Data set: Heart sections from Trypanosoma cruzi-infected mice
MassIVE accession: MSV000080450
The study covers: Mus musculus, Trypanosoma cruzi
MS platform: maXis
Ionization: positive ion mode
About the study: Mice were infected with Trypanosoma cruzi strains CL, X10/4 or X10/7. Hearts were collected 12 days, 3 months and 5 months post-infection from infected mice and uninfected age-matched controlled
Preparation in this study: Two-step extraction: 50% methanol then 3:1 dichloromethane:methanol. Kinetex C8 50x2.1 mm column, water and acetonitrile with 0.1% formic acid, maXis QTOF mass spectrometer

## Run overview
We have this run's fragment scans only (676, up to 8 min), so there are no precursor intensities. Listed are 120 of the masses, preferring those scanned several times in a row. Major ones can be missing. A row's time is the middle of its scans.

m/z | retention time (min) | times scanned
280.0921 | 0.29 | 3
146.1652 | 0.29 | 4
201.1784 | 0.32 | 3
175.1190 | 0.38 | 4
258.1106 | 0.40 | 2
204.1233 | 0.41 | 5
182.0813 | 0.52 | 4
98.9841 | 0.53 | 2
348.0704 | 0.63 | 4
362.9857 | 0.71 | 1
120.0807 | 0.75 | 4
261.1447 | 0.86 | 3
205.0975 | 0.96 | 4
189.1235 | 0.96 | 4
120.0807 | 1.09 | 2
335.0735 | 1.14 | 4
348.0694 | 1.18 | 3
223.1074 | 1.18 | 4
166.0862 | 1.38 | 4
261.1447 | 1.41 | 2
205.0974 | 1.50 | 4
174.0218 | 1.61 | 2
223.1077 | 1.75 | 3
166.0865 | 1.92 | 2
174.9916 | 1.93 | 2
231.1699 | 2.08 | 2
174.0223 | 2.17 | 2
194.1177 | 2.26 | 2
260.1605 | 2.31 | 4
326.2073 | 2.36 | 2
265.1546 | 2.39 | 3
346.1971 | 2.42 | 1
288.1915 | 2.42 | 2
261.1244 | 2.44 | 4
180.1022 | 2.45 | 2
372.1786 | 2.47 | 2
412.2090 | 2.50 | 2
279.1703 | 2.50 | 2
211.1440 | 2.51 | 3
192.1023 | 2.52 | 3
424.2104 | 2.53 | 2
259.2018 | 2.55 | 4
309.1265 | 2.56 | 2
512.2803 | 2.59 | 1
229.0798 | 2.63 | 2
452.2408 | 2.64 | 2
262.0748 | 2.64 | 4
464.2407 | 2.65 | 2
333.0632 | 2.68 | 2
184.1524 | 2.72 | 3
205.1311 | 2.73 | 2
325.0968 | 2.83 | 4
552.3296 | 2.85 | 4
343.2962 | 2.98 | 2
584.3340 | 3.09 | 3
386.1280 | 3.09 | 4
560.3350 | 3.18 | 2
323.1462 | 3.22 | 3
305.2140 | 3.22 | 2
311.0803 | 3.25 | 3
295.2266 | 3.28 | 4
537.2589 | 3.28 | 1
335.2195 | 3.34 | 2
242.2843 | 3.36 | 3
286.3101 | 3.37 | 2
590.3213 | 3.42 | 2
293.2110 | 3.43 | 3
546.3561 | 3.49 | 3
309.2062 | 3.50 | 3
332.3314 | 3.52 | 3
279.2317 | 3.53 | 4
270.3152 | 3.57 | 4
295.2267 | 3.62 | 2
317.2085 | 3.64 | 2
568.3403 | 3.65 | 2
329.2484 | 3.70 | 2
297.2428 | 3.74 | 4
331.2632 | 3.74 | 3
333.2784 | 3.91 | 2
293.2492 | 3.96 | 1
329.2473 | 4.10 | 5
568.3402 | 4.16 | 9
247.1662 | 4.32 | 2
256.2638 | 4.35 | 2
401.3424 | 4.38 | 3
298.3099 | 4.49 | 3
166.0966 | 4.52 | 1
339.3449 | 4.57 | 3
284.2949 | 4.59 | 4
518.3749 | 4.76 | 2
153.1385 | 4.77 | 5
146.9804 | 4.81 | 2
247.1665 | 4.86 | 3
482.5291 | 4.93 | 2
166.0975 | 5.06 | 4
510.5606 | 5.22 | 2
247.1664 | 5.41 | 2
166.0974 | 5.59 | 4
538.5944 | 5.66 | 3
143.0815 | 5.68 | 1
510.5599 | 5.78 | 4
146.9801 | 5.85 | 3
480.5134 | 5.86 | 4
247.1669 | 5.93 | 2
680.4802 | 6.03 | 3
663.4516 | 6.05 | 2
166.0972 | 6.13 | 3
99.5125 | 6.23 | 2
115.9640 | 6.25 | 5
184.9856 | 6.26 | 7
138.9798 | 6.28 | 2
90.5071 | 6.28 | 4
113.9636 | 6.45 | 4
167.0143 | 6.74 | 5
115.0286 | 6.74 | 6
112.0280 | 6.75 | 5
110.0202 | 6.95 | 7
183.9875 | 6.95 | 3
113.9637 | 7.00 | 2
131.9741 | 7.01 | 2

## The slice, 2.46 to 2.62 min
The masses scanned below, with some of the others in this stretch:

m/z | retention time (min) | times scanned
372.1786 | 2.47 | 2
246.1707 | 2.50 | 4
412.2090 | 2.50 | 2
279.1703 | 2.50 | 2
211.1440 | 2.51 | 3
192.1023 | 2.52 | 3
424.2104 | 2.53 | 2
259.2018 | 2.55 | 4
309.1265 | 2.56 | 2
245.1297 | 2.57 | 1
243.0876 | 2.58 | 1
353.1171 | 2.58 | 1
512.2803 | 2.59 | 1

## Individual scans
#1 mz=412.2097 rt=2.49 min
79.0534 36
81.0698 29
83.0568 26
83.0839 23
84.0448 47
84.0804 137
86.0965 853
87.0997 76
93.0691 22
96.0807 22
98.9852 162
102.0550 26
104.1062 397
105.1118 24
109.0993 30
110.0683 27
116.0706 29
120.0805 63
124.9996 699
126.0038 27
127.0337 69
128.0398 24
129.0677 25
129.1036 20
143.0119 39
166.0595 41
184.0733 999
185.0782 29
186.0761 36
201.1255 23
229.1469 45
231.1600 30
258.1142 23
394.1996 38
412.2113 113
Tentatively the lipid LPC 9:1;O (C17H34NO8P, [M+H]+). (p = 0.51).
Peaks: 84.0448: C4H6NO+; 84.0804: C5H10N+; 86.0965: C5H12N+; 98.9852: H4O4P+; 104.1062: C5H14NO+; 120.0805: C8H10N+; 124.9996: C2H6O4P+; 184.0733: C5H15NO4P+; 412.2113: C17H35NO8P+ precursor

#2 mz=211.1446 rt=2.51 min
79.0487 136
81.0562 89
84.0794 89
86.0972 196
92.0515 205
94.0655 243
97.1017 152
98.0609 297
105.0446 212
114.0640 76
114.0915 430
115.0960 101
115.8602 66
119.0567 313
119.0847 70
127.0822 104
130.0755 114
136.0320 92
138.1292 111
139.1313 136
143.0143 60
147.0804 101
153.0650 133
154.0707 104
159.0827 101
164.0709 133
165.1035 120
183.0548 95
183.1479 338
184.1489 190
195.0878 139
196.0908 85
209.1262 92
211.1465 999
Tentatively Cyclo(proline-leucine), CC(C)CC1NC(=O)C2CCCN2C1=O or a related isomer (C11H18N2O2, [M+H]+). (p = 0.58). Likely class: Carboxylic acids and derivatives.
Peaks: 84.0794: C5H10N+; 86.0972: C5H12N+; 94.0655: C6H8N+; 97.1017: C7H13+; 98.0609: C5H8NO+; 105.0446: C6H5N2+; 114.0915: C6H12NO+; 119.0847: C9H11+; 138.1292: C9H16N+; 147.0804: C10H11O+; 153.0650: C7H9N2O2+; 165.1035: C9H13N2O+; 183.1479: C10H19N2O+; 211.1465: C11H19N2O2+ precursor

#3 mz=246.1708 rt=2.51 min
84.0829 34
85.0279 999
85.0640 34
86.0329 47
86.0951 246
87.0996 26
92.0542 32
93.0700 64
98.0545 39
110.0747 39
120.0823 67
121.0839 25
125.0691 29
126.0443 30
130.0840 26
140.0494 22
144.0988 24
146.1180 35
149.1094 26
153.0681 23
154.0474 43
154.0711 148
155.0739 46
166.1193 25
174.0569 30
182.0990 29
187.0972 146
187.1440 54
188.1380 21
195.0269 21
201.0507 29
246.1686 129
Ion formula C12H24NO4+; adduct and structure open. (p = 0.98).
Peaks: 85.0279: C4H5O2+; 86.0951: C5H12N+; 93.0700: C7H9+; 120.0823: C8H10N+; 187.0972: C9H15O4+; 246.1686: C12H24NO4+ precursor

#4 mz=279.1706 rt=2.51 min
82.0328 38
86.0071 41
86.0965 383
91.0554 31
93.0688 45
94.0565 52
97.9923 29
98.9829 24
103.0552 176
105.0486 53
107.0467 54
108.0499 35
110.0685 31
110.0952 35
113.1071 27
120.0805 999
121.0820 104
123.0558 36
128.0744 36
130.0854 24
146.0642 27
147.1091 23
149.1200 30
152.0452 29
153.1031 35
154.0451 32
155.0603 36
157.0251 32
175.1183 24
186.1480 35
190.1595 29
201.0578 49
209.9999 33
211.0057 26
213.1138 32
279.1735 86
Likely formula C15H22N2O3 ([M+H]+, ion C15H23N2O3+). (p = 0.94).
Peaks: 86.0965: C5H12N+; 93.0688: C7H9+; 103.0552: C8H7+; 107.0467: C2H7N2O3+; 120.0805: C8H10N+; 279.1735: C15H23N2O3+ precursor
Possible structures for C15H22N2O3 [M+H]+ (probability): H-Phe-Leu-OH, CC(C)CC(NC(=O)C(N)Cc1ccccc1)C(=O)O: 13%; H-Ile-Phe, CCC(C)C(N)C(=O)NC(Cc1ccccc1)C(=O)O: 4%; Phenylalanylisoleucine, CCC(C)C(NC(=O)C(N)Cc1ccccc1)C(=O)O: 4%; none of these: 79%

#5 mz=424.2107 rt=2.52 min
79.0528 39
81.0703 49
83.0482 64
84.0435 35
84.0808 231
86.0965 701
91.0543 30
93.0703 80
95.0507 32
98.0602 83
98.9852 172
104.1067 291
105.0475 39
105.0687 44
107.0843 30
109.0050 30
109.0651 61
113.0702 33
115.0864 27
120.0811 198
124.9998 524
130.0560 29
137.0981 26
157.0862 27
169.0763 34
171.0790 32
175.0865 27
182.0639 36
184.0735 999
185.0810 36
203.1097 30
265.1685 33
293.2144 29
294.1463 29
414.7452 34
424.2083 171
Likely formula C18H34NO8P ([M+H]+, ion C18H35NO8P+). This scan alone may not settle the call. (p = 0.74).
Peaks: 81.0703: C6H9+; 83.0482: C5H7O+; 84.0808: C5H10N+; 86.0965: C5H12N+; 93.0703: C7H9+; 98.0602: C5H8NO+; 98.9852: H4O4P+; 104.1067: C5H14NO+; 105.0687: C8H9+; 109.0651: C7H9O+; 120.0811: C8H10N+; 124.9998: C2H6O4P+; 184.0735: C5H15NO4P+; 424.2083: C18H35NO8P+ precursor

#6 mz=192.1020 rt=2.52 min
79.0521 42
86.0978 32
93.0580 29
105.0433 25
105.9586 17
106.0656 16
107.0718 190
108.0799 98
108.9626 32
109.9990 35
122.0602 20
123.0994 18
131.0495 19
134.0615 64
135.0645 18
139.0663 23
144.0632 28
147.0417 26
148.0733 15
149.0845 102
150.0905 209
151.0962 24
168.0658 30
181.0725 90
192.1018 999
Ion formula C11H14NO2+; adduct and structure open. (p = 1.00).
Peaks: 106.0656: C7H8N+; 108.0799: C7H10N+; 122.0602: C7H8NO+; 131.0495: C9H7O+; 134.0615: C8H8NO+; 150.0905: C9H12NO+; 192.1018: C11H14NO2+ precursor

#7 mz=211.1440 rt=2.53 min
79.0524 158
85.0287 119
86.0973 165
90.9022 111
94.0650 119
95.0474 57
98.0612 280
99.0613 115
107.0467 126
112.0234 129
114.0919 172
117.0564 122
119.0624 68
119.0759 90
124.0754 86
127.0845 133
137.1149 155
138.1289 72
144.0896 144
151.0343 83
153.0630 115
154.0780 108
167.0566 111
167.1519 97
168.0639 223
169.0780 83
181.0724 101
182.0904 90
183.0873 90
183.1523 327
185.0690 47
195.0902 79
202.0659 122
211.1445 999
Ion formula probably C11H19N2O2+.

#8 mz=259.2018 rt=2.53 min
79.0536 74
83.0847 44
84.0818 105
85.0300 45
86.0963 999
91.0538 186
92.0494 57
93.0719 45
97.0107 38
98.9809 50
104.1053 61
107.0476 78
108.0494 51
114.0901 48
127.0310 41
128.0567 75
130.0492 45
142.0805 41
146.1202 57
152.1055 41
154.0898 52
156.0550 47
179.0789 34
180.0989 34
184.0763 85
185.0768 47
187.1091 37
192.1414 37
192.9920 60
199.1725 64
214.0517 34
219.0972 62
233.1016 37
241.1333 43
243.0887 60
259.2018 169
Ion formula probably C13H27N2O3+. (p = 0.59).
Peaks: 79.0536: C6H7+; 83.0847: C6H11+; 84.0818: C5H10N+; 85.0300: C4H5O2+; 86.0963: C5H12N+; 91.0538: C7H7+; 92.0494: C6H6N+; 107.0476: C7H7O+; 114.0901: C6H12NO+; 130.0492: C5H8NO3+; 259.2018: C13H27N2O3+ precursor

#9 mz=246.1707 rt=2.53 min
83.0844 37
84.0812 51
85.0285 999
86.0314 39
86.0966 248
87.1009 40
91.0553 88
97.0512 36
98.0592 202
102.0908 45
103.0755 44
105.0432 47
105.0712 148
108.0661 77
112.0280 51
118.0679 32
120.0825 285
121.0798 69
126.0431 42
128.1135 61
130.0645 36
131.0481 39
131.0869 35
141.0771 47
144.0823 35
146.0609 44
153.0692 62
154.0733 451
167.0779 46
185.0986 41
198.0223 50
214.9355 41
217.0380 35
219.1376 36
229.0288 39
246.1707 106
Ion formula probably C12H24NO4+. (p = 0.70).
Peaks: 84.0812: C5H10N+; 85.0285: C4H5O2+; 86.0966: C5H12N+; 91.0553: C7H7+; 98.0592: C5H8NO+; 102.0908: C5H12NO+; 103.0755: C5H11O2+; 105.0712: C8H9+; 108.0661: C3H10NO3+; 120.0825: C8H10N+; 246.1707: C12H24NO4+ precursor

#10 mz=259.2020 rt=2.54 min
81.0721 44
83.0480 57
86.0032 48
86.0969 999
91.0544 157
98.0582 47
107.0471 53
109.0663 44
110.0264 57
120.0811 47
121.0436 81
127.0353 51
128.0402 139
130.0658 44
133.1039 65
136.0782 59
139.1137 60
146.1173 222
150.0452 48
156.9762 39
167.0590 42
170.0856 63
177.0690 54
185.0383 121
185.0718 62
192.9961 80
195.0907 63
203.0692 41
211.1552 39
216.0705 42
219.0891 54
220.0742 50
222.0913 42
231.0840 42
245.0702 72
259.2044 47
Ion formula probably C13H27N2O3+. (p = 0.57).
Peaks: 83.0480: C5H7O+; 86.0969: C5H12N+; 91.0544: C7H7+; 109.0663: C7H9O+; 120.0811: C8H10N+; 130.0658: C9H8N+; 146.1173: C7H16NO2+; 259.2044: C13H27N2O3+ precursor
Possible structures for C13H26N2O3 [M+H]+ (probability): Leu-leu-ome, COC(=O)C(CC(C)C)NC(=O)C(N)CC(C)C: 22%; none of these: 78%

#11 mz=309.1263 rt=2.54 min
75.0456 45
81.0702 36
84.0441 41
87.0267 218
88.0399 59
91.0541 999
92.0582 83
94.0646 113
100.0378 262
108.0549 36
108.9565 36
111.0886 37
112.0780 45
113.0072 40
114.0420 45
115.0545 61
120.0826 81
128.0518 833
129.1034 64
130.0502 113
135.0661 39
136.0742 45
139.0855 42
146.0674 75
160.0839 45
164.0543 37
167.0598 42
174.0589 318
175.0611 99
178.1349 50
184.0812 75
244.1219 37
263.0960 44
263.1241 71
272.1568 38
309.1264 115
[M+H]+ of C15H20N2O3S, probably benzylpenilloic acid, CC1(C)SC(CNC(=O)Cc2ccccc2)NC1C(=O)O. (p = 0.71).
Peaks: 75.0456: C3H7O2+; 84.0441: C4H6NO+; 87.0267: C4H7S+; 88.0399: C3H6NO2+; 91.0541: C7H7+ benzyl/tropylium; 94.0646: C6H8N+; 113.0072: C5H5OS+; 115.0545: C9H7+; 128.0518: C6H10NS+; 129.1034: C6H13N2O+; 130.0502: C5H8NO3+; 139.0855: C7H11N2O+; 167.0598: C11H7N2+; 174.0589: C7H12NO2S+; 263.1241: C14H19N2OS+; 309.1264: C15H21N2O3S+ precursor
Possible structures for C15H20N2O3S [M+H]+ (probability): benzylpenilloic acid, CC1(C)SC(CNC(=O)Cc2ccccc2)NC1C(=O)O: 71%; none of these: 29%

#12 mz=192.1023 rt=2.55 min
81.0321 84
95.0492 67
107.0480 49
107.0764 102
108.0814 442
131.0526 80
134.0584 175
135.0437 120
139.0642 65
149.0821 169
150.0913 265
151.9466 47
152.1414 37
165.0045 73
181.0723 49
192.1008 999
Ion formula C11H14NO2+; adduct and structure open. (p = 1.00).
Peaks: 81.0321: C5H5O+; 95.0492: C6H7O+; 107.0480: C7H7O+; 108.0814: C7H10N+; 135.0437: C8H7O2+; 150.0913: C9H12NO+; 192.1008: C11H14NO2+ precursor

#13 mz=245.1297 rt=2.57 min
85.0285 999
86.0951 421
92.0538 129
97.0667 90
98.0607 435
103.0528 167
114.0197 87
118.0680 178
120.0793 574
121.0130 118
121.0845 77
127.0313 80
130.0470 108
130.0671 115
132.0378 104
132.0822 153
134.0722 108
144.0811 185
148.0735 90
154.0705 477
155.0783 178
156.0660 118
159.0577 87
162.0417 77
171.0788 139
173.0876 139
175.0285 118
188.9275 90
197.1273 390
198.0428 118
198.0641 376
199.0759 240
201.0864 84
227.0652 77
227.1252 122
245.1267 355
Ion formula probably C14H17N2O2+. (p = 0.68).
Peaks: 85.0285: C4H5O2+; 86.0951: C5H12N+; 98.0607: C5H8NO+; 103.0528: C8H7+; 120.0793: C8H10N+; 132.0822: C9H10N+; 144.0811: C10H10N+; 199.0759: C13H11O2+; 245.1267: C14H17N2O2+ precursor
Possible structures for C14H16N2O2 [M+H]+ (probability): cyclo(L-Phe-D-Pro), O=C1NC(Cc2ccccc2)C(=O)N2CCCC12: 35%; none of these: 65%

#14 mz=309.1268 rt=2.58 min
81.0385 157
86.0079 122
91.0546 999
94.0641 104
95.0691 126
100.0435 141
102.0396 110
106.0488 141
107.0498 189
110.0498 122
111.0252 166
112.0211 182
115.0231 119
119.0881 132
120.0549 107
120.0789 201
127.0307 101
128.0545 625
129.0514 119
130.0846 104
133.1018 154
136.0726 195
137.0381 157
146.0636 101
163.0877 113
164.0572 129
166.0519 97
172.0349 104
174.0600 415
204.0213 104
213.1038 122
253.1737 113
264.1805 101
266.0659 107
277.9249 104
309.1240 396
[M+H]+ of C15H20N2O3S, probably benzylpenilloic acid, CC1(C)SC(CNC(=O)Cc2ccccc2)NC1C(=O)O. (p = 0.71).
Peaks: 91.0546: C7H7+ benzyl/tropylium; 94.0641: C6H8N+; 106.0488: C3H8NO3+; 107.0498: C7H7O+; 111.0252: C6H7S+; 112.0211: C5H6NS+; 119.0881: C6H15S+; 128.0545: C6H10NS+; 133.1018: C10H13+; 146.0636: C6H12NOS+; 163.0877: C9H11N2O+; 166.0519: C5H12NO3S+; 174.0600: C7H12NO2S+; 309.1240: C15H21N2O3S+ precursor
Possible structures for C15H20N2O3S [M+H]+ (probability): benzylpenilloic acid, CC1(C)SC(CNC(=O)Cc2ccccc2)NC1C(=O)O: 71%; none of these: 29%

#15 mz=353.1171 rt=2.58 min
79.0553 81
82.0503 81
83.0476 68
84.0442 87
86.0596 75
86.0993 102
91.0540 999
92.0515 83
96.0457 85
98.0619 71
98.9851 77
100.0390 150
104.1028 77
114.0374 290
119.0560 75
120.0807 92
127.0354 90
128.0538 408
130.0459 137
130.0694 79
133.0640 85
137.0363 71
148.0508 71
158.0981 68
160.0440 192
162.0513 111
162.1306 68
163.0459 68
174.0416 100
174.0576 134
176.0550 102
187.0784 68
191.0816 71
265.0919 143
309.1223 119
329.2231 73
[M+H]+ of C16H20N2O5S; best candidate, uncertain: Benzylpenicilloic acid, CC1(C)SC(C(NC(=O)Cc2ccccc2)C(=O)O)NC1C(=O)O. This scan alone may not settle the call. (p = 0.60).
Peaks: 79.0553: C6H7+; 83.0476: C5H7O+; 84.0442: C4H6NO+; 86.0596: C4H8NO+; 91.0540: C7H7+; 92.0515: C3H10NS+; 96.0457: C5H6NO+; 100.0390: C4H6NO2+; 114.0374: C5H8NS+; 120.0807: C8H10N+; 128.0538: C6H10NS+; 130.0694: C6H12NS+; 133.0640: C9H9O+; 137.0363: C6H5N2O2+; 158.0981: C11H12N+; 160.0440: C6H10NO2S+; 174.0416: C6H8NO5+; 174.0576: C7H12NO2S+; 176.0550: C6H10NO5+; 187.0784: C9H15O2S+; 191.0816: C10H11N2O2+; 265.0919: C14H17O3S+
Possible structures for C16H20N2O5S [M+H]+ (probability): Benzylpenicilloic acid, CC1(C)SC(C(NC(=O)Cc2ccccc2)C(=O)O)NC1C(=O)O: 60%; none of these: 40%

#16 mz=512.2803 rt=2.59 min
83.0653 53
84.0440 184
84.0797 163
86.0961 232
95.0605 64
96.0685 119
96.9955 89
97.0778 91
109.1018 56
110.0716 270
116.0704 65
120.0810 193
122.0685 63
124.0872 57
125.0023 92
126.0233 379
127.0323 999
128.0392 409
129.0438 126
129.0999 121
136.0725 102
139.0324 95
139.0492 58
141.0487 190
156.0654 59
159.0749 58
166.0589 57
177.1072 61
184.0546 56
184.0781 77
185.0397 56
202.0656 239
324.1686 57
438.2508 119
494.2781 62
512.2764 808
Fragments with one fitting formula: 116.0704 C5H10NO2+, 109.1018 C8H13+, 86.0961 C5H12N+, 84.0797 C5H10N+. Possible markers: 86.0961 (leucine or isoleucine immonium), 84.0797 (lysine or pipecolate immonium).

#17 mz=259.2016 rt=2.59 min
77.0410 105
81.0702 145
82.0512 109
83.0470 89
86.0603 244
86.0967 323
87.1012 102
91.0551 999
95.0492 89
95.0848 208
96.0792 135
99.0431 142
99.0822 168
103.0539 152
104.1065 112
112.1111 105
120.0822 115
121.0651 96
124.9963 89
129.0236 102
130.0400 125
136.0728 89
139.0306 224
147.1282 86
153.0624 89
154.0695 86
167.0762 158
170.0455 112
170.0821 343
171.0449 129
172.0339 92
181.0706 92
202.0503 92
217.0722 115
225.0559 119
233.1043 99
Ranked ion formulas (unconfirmed): C13H27N2O3+ 0.31. Fragments with one fitting formula: 112.1111 C7H14N+, 104.1065 C5H14NO+, 86.0967 C5H12N+, 86.0603 C4H8NO+, 81.0702 C6H9+.

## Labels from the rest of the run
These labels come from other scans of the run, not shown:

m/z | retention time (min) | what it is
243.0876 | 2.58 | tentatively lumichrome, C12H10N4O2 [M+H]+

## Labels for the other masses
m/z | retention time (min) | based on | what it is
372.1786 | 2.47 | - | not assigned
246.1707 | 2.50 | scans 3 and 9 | C12H24NO4+
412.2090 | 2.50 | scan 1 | tentatively LPC 9:1;O, C17H34NO8P [M+H]+
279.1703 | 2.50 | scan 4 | probably C15H22N2O3 [M+H]+
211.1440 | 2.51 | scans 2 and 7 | tentatively Cyclo(proline-leucine) or an isomer, C11H18N2O2 [M+H]+
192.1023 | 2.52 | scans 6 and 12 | C11H14NO2+
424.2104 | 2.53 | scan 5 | probably C18H34NO8P [M+H]+
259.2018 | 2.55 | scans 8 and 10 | tentatively C13H27N2O3+
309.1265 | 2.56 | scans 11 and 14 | likely benzylpenilloic acid, C15H20N2O3S [M+H]+
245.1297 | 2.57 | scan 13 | tentatively C14H17N2O2+
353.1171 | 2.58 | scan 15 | tentatively Benzylpenicilloic acid, C16H20N2O5S [M+H]+
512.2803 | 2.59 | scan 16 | not assigned